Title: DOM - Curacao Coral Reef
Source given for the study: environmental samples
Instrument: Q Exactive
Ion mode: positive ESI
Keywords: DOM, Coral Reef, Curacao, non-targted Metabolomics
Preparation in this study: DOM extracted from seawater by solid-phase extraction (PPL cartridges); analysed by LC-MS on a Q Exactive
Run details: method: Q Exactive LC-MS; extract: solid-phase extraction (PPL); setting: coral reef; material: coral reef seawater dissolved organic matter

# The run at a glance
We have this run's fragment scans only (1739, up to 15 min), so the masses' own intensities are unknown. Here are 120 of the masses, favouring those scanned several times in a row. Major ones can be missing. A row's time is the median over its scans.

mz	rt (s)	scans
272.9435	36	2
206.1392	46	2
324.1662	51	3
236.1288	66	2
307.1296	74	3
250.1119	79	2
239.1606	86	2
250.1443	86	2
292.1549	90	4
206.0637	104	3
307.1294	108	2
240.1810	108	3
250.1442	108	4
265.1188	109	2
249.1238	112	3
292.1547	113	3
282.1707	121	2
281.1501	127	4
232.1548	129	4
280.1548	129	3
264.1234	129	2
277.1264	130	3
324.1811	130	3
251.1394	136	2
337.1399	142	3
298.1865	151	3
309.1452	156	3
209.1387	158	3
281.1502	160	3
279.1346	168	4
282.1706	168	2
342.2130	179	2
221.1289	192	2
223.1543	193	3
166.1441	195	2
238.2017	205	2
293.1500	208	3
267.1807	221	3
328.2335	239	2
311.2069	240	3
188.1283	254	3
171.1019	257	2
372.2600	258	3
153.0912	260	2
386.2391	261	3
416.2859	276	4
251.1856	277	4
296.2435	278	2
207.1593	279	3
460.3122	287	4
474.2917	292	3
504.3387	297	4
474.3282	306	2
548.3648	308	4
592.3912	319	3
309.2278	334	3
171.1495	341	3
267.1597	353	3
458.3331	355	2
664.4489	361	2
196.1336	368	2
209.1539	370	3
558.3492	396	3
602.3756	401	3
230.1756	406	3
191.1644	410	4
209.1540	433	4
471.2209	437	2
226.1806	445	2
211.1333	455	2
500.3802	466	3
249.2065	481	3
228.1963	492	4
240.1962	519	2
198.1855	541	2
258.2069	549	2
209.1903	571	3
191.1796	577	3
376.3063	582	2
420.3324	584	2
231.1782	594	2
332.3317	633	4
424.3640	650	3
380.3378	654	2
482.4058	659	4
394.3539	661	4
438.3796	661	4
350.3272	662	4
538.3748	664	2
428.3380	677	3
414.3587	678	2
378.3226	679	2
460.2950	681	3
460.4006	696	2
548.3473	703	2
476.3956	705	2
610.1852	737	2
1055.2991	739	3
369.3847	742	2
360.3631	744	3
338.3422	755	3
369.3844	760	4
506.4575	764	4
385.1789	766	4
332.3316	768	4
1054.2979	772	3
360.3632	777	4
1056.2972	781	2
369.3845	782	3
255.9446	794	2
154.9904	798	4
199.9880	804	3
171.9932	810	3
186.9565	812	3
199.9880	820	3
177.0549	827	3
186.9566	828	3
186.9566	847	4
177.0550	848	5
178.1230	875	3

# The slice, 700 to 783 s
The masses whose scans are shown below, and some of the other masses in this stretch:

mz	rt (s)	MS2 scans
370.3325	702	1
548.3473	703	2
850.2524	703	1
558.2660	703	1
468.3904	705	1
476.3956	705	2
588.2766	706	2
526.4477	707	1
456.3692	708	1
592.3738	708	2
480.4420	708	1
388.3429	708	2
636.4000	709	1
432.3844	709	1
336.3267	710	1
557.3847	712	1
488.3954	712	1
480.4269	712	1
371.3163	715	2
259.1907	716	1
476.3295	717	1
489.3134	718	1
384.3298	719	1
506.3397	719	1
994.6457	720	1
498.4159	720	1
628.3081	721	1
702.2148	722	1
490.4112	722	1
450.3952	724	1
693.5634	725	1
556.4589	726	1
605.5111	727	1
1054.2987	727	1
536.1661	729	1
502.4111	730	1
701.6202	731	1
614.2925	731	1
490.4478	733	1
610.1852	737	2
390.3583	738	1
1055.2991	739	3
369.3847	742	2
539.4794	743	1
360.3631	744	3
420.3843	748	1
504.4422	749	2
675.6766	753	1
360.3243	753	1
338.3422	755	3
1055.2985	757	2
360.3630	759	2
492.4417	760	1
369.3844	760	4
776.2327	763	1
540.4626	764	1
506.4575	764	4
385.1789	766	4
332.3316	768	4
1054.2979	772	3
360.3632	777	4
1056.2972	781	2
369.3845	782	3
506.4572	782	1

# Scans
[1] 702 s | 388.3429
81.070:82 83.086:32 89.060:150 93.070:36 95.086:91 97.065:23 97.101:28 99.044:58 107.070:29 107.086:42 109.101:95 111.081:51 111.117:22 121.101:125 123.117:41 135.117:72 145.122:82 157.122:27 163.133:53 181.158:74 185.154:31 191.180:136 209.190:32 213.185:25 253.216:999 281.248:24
Ion formula probably C22H46NO4+. Some main peaks are unassigned, so the spectrum may be mixed.

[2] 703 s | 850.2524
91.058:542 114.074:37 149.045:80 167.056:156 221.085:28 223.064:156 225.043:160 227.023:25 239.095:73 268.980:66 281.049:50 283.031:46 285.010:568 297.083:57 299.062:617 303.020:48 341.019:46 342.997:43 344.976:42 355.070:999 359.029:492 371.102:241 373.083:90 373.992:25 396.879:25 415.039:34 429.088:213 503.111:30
Likely siloxane background ion.

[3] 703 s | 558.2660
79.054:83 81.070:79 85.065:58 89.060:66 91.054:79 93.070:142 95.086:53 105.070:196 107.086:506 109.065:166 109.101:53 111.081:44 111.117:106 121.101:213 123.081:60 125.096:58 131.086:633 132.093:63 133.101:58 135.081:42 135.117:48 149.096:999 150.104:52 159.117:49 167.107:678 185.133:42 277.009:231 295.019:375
Formula candidates: C25H40N3O11+ 0.09. Low-mass fragments fit 149.096 C10H13O+, 133.101 C10H13+, 131.086 C10H11+, 125.096 C8H13O+, 123.081 C8H11O+, 121.101 C9H13+, 111.117 C8H15+, 109.101 C8H13+, 109.065 C7H9O+, 107.086 C8H11+, 105.070 C8H9+, 95.086 C7H11+, 93.070 C7H9+, 91.054 C7H7+, 89.060 C4H9O2+, 85.065 C5H9O+, 81.070 C6H9+, 79.054 C6H7+.

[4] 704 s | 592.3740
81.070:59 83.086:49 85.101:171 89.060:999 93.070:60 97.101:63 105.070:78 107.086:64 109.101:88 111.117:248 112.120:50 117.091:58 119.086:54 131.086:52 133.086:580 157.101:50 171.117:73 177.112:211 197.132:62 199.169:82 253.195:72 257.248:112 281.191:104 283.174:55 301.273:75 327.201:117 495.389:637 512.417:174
[M+NH4]+ of C26H54O11S; a weak lead is CCCCCCCCCCCCOCCOCCOCCOCCOCCOCCOCCOS(=O)(=O)O or something close to it.
Assigned peaks:
- 81.070 = C6H9+
- 83.086 = C6H11+
- 85.101 = C6H13+
- 89.060 = C4H9O2+
- 93.070 = C7H9+
- 97.101 = C7H13+
- 105.070 = C8H9+
- 107.086 = C8H11+
- 109.101 = C8H13+
- 111.117 = C8H15+
- 117.091 = C6H13O2+
- 119.086 = C9H11+
- 131.086 = C10H11+
- 133.086 = C6H13O3+
- 157.101 = C12H13+
- 171.117 = C13H15+
- 177.112 = C8H17O4+
- 197.132 = C15H17+
- 199.169 = C12H23O2+
- 253.195 = C19H25+
- 257.248 = C16H33O2+
- 281.191 = C20H25O+
- 283.174 = C12H27O7+
- 301.273 = C18H37O3+
- 327.201 = C14H31O8+
- 495.389 = C26H55O8+ (H3NO3S lost)

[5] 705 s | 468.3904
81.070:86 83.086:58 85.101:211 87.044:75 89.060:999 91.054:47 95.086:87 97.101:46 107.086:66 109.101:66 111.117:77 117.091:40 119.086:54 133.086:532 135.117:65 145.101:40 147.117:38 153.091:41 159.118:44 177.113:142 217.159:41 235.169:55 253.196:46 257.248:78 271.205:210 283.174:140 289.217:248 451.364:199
C24H54NO7+; most likely C24H50O7 as [M+NH4]+. No structure assigned. This scan alone may not settle the call.
Assigned peaks:
- 81.070 = C6H9+
- 83.086 = C6H11+
- 85.101 = C6H13+
- 87.044 = C4H7O2+
- 91.054 = C7H7+
- 95.086 = C7H11+
- 97.101 = C7H13+
- 107.086 = C8H11+
- 109.101 = C8H13+
- 111.117 = C8H15+
- 117.091 = C6H13O2+
- 119.086 = C9H11+
- 135.117 = C10H15+
- 153.091 = C9H13O2+
- 159.118 = C12H15+
- 217.159 = C15H21O+
- 235.169 = C15H23O2+
- 253.196 = C19H25+
- 257.248 = C16H33O2+
- 451.364 = C24H51O7+ (NH3 lost)
Possible structures for C24H50O7 [M+NH4]+ (probability):
- Hexaethylene glycol monododecyl ether, CCCCCCCCCCCCOCCOCCOCCOCCOCCOCCO: 0.21
- none of these: 0.79

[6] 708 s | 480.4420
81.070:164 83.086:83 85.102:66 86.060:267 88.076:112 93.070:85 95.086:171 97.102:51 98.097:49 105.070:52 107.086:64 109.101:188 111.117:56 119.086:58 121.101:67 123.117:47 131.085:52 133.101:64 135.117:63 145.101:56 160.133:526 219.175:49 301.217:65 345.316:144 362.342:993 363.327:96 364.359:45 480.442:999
Ion formula probably C30H58NO3+.
Assigned peaks:
- 81.070 = C6H9+
- 83.086 = C6H11+
- 85.102 = C6H13+
- 86.060 = C4H8NO+
- 88.076 = C4H10NO+
- 93.070 = C7H9+
- 95.086 = C7H11+
- 97.102 = C7H13+
- 98.097 = C6H12N+
- 105.070 = C8H9+
- 107.086 = C8H11+
- 109.101 = C8H13+
- 111.117 = C8H15+
- 119.086 = C9H11+
- 121.101 = C9H13+
- 123.117 = C9H15+
- 131.085 = C10H11+
- 133.101 = C10H13+
- 135.117 = C10H15+
- 145.101 = C11H13+
- 160.133 = C8H18NO2+
- 219.175 = C15H23O+
- 362.342 = C24H44NO+ (C6H14O2 lost)
- 363.327 = C24H43O2+ (C6H15NO lost)
- 480.442 = C30H58NO3+ (precursor)

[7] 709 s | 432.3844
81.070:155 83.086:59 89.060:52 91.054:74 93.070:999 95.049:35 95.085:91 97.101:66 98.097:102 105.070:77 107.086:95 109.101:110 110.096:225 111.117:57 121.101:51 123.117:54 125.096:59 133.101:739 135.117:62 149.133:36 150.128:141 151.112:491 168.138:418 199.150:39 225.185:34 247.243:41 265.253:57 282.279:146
C28H50NO2+; most likely C28H49NO2 as [M+H]+. No structure assigned.
Assigned peaks:
- 81.070 = C6H9+
- 83.086 = C6H11+
- 91.054 = C7H7+
- 93.070 = C7H9+
- 95.085 = C7H11+
- 97.101 = C7H13+
- 98.097 = C6H12N+
- 105.070 = C8H9+
- 107.086 = C8H11+
- 109.101 = C8H13+
- 110.096 = C7H12N+
- 111.117 = C8H15+
- 121.101 = C9H13+
- 123.117 = C9H15+
- 125.096 = C8H13O+
- 133.101 = C10H13+
- 135.117 = C10H15+
- 150.128 = C10H16N+
- 151.112 = C10H15O+
- 168.138 = C10H18NO+
- 247.243 = C18H31+ (C10H19NO2 lost)
- 265.253 = C18H33O+ (C10H17NO lost)
- 282.279 = C18H36NO+ (C10H14O lost)

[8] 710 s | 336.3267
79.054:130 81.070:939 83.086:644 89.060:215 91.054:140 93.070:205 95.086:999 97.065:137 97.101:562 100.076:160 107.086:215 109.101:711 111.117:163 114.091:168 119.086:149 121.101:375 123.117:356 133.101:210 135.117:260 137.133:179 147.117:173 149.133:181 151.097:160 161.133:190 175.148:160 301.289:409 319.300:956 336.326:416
C22H42NO+; most likely C22H41NO as [M+H]+. No structure assigned.
Assigned peaks:
- 79.054 = C6H7+
- 81.070 = C6H9+
- 83.086 = C6H11+
- 91.054 = C7H7+
- 93.070 = C7H9+
- 95.086 = C7H11+
- 97.065 = C6H9O+
- 97.101 = C7H13+
- 100.076 = C5H10NO+
- 107.086 = C8H11+
- 109.101 = C8H13+
- 111.117 = C8H15+
- 114.091 = C6H12NO+
- 119.086 = C9H11+
- 121.101 = C9H13+
- 123.117 = C9H15+
- 133.101 = C10H13+
- 135.117 = C10H15+
- 137.133 = C10H17+ (C12H25NO lost)
- 147.117 = C11H15+
- 149.133 = C11H17+ (C11H25NO lost)
- 161.133 = C12H17+
- 175.148 = C13H19+
- 301.289 = C22H37+ (H2O + NH3 lost)
- 319.300 = C22H39O+ (NH3 lost)
- 336.326 = C22H42NO+ (precursor)

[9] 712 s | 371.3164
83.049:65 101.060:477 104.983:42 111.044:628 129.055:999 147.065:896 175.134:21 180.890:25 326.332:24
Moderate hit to Di(2-ethylhexyl) adipate, CCCCC(CC)COC(=O)CCCCC(=O)OCC(CC)CCCC; C22H42O4 as [M+H]+. The formula is firmer than the structure.
Assigned peaks:
- 83.049 = C5H7O+
- 101.060 = C5H9O2+
- 111.044 = C6H7O2+
- 129.055 = C6H9O3+
- 147.065 = C6H11O4+

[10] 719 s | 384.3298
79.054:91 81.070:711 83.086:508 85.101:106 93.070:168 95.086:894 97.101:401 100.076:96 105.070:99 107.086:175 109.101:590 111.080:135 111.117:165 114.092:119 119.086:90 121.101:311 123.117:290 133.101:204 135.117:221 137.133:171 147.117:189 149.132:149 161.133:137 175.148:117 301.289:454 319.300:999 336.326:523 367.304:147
C23H46NOS+; most likely C23H45NOS as [M+H]+. No structure assigned.
Assigned peaks:
- 79.054 = C6H7+
- 81.070 = C6H9+
- 83.086 = C6H11+
- 85.101 = C6H13+
- 93.070 = C7H9+
- 95.086 = C7H11+
- 97.101 = C7H13+
- 100.076 = C5H10NO+
- 105.070 = C8H9+
- 107.086 = C8H11+
- 109.101 = C8H13+
- 111.080 = C7H11O+
- 111.117 = C8H15+
- 114.092 = C6H12NO+
- 119.086 = C9H11+
- 121.101 = C9H13+
- 123.117 = C9H15+
- 133.101 = C10H13+
- 135.117 = C10H15+
- 137.133 = C10H17+
- 147.117 = C11H15+
- 149.132 = C11H17+
- 161.133 = C12H17+
- 175.148 = C13H19+
- 301.289 = C22H37+
- 319.300 = C22H39O+
- 336.326 = C22H42NO+ (CH4S lost)
- 367.304 = C23H43OS+ (NH3 lost)

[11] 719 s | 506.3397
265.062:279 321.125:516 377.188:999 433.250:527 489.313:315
[M+NH4]+ of C29H45O4P; best candidate, uncertain: bis(2,4-ditert-butylphenyl) methyl phosphate, COP(=O)(Oc1ccc(C(C)(C)C)cc1C(C)(C)C)Oc1ccc(C(C)(C)C)cc1C(C)(C)C.
Assigned peaks:
- 265.062 = C13H14O4P+
- 321.125 = C17H22O4P+ (C12H27N lost)
- 377.188 = C21H30O4P+ (C8H19N lost)
- 433.250 = C25H38O4P+ (C4H11N lost)
- 489.313 = C29H46O4P+ (NH3 lost)
Possible structures for C29H45O4P [M+NH4]+ (probability):
- bis(2,4-ditert-butylphenyl) methyl phosphate, COP(=O)(Oc1ccc(C(C)(C)C)cc1C(C)(C)C)Oc1ccc(C(C)(C)C)cc1C(C)(C)C: 0.64
- none of these: 0.36

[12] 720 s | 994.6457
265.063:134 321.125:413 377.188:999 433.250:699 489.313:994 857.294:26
Appears at about the same time as scan 11, and the two masses fit one molecule, C29H45O4P, as [M+NH4]+ there and [2M+NH4]+ here. [2M+NH4]+ of C29H45O4P; best candidate, uncertain: bis(2,4-ditert-butylphenyl) methyl phosphate, COP(=O)(Oc1ccc(C(C)(C)C)cc1C(C)(C)C)Oc1ccc(C(C)(C)C)cc1C(C)(C)C. This ion alone may not settle the call.
Assigned peaks:
- 265.063 = C13H14O4P+
- 321.125 = C17H22O4P+
- 377.188 = C21H30O4P+
- 433.250 = C25H38O4P+
- 489.313 = C29H46O4P+

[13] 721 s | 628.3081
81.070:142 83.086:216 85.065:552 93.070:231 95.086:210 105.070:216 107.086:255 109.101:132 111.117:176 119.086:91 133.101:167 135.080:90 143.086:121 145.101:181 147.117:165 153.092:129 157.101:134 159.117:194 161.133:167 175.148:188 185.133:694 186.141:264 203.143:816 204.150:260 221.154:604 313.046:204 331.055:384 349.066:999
Low-mass fragments fit 161.133 C12H17+, 159.117 C12H15+, 157.101 C12H13+, 153.092 C9H13O2+, 147.117 C11H15+, 145.101 C11H13+, 143.086 C11H11+, 135.080 C9H11O+, 133.101 C10H13+, 119.086 C9H11+, 111.117 C8H15+, 109.101 C8H13+, 107.086 C8H11+, 105.070 C8H9+, 95.086 C7H11+, 93.070 C7H9+, 85.065 C5H9O+, 83.086 C6H11+, 81.070 C6H9+.

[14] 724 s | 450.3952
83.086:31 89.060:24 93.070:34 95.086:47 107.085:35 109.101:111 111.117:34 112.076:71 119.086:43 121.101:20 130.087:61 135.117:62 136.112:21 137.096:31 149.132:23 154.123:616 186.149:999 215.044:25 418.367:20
Composition C28H52NO3+; not identified further.
Assigned peaks:
- 95.086 = C7H11+
- 109.101 = C8H13+
- 112.076 = C6H10NO+
- 119.086 = C9H11+
- 130.087 = C6H12NO2+
- 135.117 = C10H15+
- 154.123 = C9H16NO+
- 186.149 = C10H20NO2+

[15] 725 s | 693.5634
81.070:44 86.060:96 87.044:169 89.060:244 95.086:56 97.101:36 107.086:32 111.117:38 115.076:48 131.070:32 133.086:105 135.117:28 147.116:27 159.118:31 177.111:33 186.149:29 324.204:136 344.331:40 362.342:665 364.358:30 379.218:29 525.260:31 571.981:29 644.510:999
Formula candidates: C37H77N2O9+ 0.21. Low-mass fragments fit 133.086 C6H13O3+, 95.086 C7H11+, 89.060 C4H9O2+, 87.044 C4H7O2+, 86.060 C4H8NO+.

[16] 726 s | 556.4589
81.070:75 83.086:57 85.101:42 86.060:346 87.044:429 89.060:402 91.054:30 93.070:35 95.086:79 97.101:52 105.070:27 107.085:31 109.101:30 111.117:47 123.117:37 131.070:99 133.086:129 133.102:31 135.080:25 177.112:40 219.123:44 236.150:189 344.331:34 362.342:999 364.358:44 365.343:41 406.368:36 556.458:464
Low-mass fragments fit 133.086 C6H13O3+, 131.070 C6H11O3+, 97.101 C7H13+, 95.086 C7H11+, 89.060 C4H9O2+, 87.044 C4H7O2+, 86.060 C4H8NO+, 83.086 C6H11+, 81.070 C6H9+.

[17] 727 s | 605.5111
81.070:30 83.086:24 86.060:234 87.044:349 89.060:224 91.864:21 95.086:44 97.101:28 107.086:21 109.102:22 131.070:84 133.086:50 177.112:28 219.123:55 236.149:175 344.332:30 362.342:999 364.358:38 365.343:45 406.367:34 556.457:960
Formula candidates: C33H69N2O7+ 0.17. Low-mass fragments fit 131.070 C6H11O3+, 89.060 C4H9O2+, 87.044 C4H7O2+, 86.060 C4H8NO+.

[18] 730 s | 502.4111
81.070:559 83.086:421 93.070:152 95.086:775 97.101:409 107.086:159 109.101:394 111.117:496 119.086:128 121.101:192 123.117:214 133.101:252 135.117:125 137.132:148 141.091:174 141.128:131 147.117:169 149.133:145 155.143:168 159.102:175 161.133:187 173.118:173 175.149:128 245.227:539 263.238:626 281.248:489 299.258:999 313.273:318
C28H56NO6+; most likely C28H52O6 as [M+NH4]+. No structure assigned.
Assigned peaks:
- 81.070 = C6H9+
- 83.086 = C6H11+
- 93.070 = C7H9+
- 95.086 = C7H11+
- 97.101 = C7H13+
- 107.086 = C8H11+
- 109.101 = C8H13+
- 111.117 = C8H15+
- 119.086 = C9H11+
- 121.101 = C9H13+
- 123.117 = C9H15+
- 133.101 = C10H13+
- 135.117 = C10H15+
- 137.132 = C10H17+
- 141.091 = C8H13O2+
- 141.128 = C9H17O+
- 147.117 = C11H15+
- 149.133 = C11H17+
- 155.143 = C10H19O+
- 159.102 = C8H15O3+
- 161.133 = C12H17+
- 173.118 = C9H17O3+
- 175.149 = C13H19+
- 245.227 = C18H29+
- 263.238 = C18H31O+
- 281.248 = C18H33O2+
- 299.258 = C18H35O3+
- 313.273 = C19H37O3+ (C9H19NO3 lost)

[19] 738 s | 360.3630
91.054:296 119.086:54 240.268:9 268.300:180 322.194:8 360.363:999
[M]+ of C25H46N: Cetalkonium, CCCCCCCCCCCCCCCC[N+](C)(C)Cc1ccccc1, or an isomer much like it.
Assigned peaks:
- 91.054 = C7H7+
- 119.086 = C9H11+
- 268.300 = C18H38N+ (C7H8 lost)
- 360.363 = C25H46N+ (precursor)

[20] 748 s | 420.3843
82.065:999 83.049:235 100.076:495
Composition C27H50NO2+; not identified further.
Assigned peaks:
- 82.065 = C5H8N+
- 83.049 = C5H7O+
- 100.076 = C5H10NO+

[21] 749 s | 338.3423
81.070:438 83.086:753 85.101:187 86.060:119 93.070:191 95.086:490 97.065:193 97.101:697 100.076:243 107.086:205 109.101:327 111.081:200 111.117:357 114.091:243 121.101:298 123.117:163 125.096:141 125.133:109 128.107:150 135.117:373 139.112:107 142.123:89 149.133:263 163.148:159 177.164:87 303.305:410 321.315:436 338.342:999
Composition C22H44NO+; not identified further. Likely class: Fatty Acyls. May be an in-source fragment.
Assigned peaks:
- 81.070 = C6H9+
- 83.086 = C6H11+
- 85.101 = C6H13+
- 86.060 = C4H8NO+
- 93.070 = C7H9+
- 95.086 = C7H11+
- 97.065 = C6H9O+
- 97.101 = C7H13+
- 100.076 = C5H10NO+
- 107.086 = C8H11+
- 109.101 = C8H13+
- 111.081 = C7H11O+
- 111.117 = C8H15+
- 114.091 = C6H12NO+
- 121.101 = C9H13+
- 123.117 = C9H15+
- 125.096 = C8H13O+
- 125.133 = C9H17+
- 128.107 = C7H14NO+
- 135.117 = C10H15+
- 139.112 = C9H15O+ (C13H29N lost)
- 142.123 = C8H16NO+ (C14H28 lost)
- 149.133 = C11H17+
- 163.148 = C12H19+
- 177.164 = C13H21+
- 303.305 = C22H39+ (H2O + NH3 lost)
- 321.315 = C22H41O+ (NH3 lost)
- 338.342 = C22H44NO+ (precursor)

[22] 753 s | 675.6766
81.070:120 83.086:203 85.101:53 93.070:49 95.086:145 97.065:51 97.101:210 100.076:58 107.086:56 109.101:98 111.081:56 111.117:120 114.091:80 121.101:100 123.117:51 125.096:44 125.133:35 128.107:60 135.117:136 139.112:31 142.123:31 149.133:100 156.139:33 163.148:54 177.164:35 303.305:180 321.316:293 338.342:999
Composition C44H87N2O2+; not identified further.
Assigned peaks:
- 81.070 = C6H9+
- 83.086 = C6H11+
- 85.101 = C6H13+
- 93.070 = C7H9+
- 95.086 = C7H11+
- 97.065 = C6H9O+
- 97.101 = C7H13+
- 100.076 = C5H10NO+
- 107.086 = C8H11+
- 109.101 = C8H13+
- 111.081 = C7H11O+
- 111.117 = C8H15+
- 114.091 = C6H12NO+
- 121.101 = C9H13+
- 123.117 = C9H15+
- 125.096 = C8H13O+
- 128.107 = C7H14NO+
- 135.117 = C10H15+
- 149.133 = C11H17+
- 163.148 = C12H19+
- 303.305 = C22H39+
- 321.316 = C22H41O+
- 338.342 = C22H44NO+

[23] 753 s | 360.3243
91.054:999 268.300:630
Tentatively the lipid FA 22:1 amide (C22H43NO, [M+Na]+). This ion alone may not settle the call.
Assigned peaks:
- 91.054 = C7H7+
- 268.300 = C18H38N+ (C4H5NaO lost)

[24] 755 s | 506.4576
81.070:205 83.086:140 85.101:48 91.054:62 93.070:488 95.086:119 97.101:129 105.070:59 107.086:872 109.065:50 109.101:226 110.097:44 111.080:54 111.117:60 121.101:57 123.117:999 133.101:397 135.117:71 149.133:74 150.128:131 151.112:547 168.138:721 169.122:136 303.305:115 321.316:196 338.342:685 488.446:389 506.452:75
Composition C32H60NO3+; not identified further.
Assigned peaks:
- 81.070 = C6H9+
- 83.086 = C6H11+
- 85.101 = C6H13+
- 91.054 = C7H7+
- 93.070 = C7H9+
- 95.086 = C7H11+
- 97.101 = C7H13+
- 105.070 = C8H9+
- 107.086 = C8H11+
- 109.065 = C7H9O+
- 109.101 = C8H13+
- 110.097 = C7H12N+
- 111.080 = C7H11O+
- 111.117 = C8H15+
- 121.101 = C9H13+
- 123.117 = C9H15+
- 133.101 = C10H13+
- 135.117 = C10H15+
- 149.133 = C11H17+
- 150.128 = C10H16N+
- 151.112 = C10H15O+
- 168.138 = C10H18NO+
- 169.122 = C10H17O2+
- 303.305 = C22H39+
- 321.316 = C22H41O+ (C10H19NO2 lost)
- 338.342 = C22H44NO+ (C10H16O2 lost)
- 488.446 = C32H58NO2+ (H2O lost)
- 506.452 = C32H60NO3+ (precursor)

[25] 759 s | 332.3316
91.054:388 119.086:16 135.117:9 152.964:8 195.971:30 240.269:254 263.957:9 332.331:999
Composition C23H42N+; not identified further.
Assigned peaks:
- 91.054 = C7H7+
- 119.086 = C9H11+
- 240.269 = C16H34N+ (C7H8 lost)
- 332.331 = C23H42N+ (precursor)

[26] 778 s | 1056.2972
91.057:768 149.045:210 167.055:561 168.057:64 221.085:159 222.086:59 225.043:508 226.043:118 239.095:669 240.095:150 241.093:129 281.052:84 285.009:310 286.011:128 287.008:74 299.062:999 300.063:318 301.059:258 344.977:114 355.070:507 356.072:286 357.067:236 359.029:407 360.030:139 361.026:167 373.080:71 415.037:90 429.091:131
Likely siloxane background ion.

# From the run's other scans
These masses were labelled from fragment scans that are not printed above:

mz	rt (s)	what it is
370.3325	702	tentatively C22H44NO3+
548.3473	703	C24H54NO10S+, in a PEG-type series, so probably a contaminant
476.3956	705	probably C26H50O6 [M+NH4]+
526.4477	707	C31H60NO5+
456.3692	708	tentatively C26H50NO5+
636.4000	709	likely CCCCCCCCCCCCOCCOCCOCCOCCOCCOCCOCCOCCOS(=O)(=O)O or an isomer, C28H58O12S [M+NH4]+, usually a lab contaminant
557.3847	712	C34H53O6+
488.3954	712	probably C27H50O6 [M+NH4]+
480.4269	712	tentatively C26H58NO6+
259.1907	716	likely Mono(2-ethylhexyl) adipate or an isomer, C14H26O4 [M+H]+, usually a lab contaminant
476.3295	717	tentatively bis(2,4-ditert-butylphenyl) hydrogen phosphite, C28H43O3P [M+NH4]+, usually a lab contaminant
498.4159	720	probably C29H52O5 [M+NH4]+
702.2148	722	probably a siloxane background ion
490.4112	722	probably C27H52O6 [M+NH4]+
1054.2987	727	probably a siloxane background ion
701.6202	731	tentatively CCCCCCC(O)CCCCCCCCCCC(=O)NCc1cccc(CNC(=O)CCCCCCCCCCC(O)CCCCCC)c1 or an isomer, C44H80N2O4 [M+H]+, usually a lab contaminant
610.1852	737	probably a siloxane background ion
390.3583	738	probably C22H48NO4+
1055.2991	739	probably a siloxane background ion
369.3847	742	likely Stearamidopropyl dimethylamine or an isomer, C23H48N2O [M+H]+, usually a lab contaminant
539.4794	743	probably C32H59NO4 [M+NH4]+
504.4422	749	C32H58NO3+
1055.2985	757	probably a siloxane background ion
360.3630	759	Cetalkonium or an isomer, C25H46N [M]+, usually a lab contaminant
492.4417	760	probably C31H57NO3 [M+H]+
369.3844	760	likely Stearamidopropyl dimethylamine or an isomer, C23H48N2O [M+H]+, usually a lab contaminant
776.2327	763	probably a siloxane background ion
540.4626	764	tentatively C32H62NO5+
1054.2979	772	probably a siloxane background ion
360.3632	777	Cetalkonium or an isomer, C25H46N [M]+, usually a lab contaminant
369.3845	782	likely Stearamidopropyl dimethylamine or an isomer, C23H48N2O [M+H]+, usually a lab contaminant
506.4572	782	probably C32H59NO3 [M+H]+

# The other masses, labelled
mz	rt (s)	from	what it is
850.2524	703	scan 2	probably a siloxane background ion
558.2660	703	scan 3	unknown
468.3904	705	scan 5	probably C24H50O7 [M+NH4]+
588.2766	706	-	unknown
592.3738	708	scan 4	tentatively CCCCCCCCCCCCOCCOCCOCCOCCOCCOCCOCCOS(=O)(=O)O or an isomer, C26H54O11S [M+NH4]+, usually a lab contaminant
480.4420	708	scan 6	tentatively C30H58NO3+
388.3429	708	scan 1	tentatively C22H46NO4+ (the spectrum may be mixed)
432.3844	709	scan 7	probably C28H49NO2 [M+H]+
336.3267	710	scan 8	probably C22H41NO [M+H]+
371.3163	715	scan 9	tentatively Di(2-ethylhexyl) adipate or an isomer, C22H42O4 [M+H]+, usually a lab contaminant
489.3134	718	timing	probably [M+H]+ of the molecule that gives 506.3397 (tentatively bis(2,4-ditert-butylphenyl) methyl phosphate), usually a lab contaminant
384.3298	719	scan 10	probably C23H45NOS [M+H]+
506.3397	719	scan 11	tentatively bis(2,4-ditert-butylphenyl) methyl phosphate, C29H45O4P [M+NH4]+, usually a lab contaminant
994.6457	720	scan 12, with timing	probably [2M+NH4]+ of the molecule that gives 506.3397 (tentatively bis(2,4-ditert-butylphenyl) methyl phosphate), usually a lab contaminant
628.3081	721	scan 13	unknown
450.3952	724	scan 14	C28H52NO3+
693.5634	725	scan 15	unknown
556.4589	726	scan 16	unknown
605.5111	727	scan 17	unknown
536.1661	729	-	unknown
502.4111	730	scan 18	probably C28H52O6 [M+NH4]+
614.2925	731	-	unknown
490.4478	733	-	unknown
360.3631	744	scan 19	Cetalkonium or an isomer, C25H46N [M]+, usually a lab contaminant
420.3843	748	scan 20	C27H50NO2+
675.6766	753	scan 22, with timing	probably [2M+H]+ of the molecule that gives 360.3243 (tentatively FA 22:1 amide), usually a lab contaminant
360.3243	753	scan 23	tentatively FA 22:1 amide, C22H43NO [M+Na]+, usually a lab contaminant
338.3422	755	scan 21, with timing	probably [M+H]+ of the molecule that gives 360.3243 (tentatively FA 22:1 amide), usually a lab contaminant
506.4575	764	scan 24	C32H60NO3+
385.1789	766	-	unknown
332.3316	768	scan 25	C23H42N+
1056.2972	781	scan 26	probably a siloxane background ion

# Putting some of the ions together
- At 719 s, 3 masses probably come from one molecule, tentatively bis(2,4-ditert-butylphenyl) methyl phosphate (C29H45O4P), usually a lab contaminant: 506.3397 [M+NH4]+, 489.3134 [M+H]+ and 994.6457 [2M+NH4]+.
- At 753 s, 3 masses probably come from one molecule, tentatively FA 22:1 amide (C22H43NO), usually a lab contaminant: 360.3243 [M+Na]+, 338.3422 [M+H]+ and 675.6766 [2M+H]+.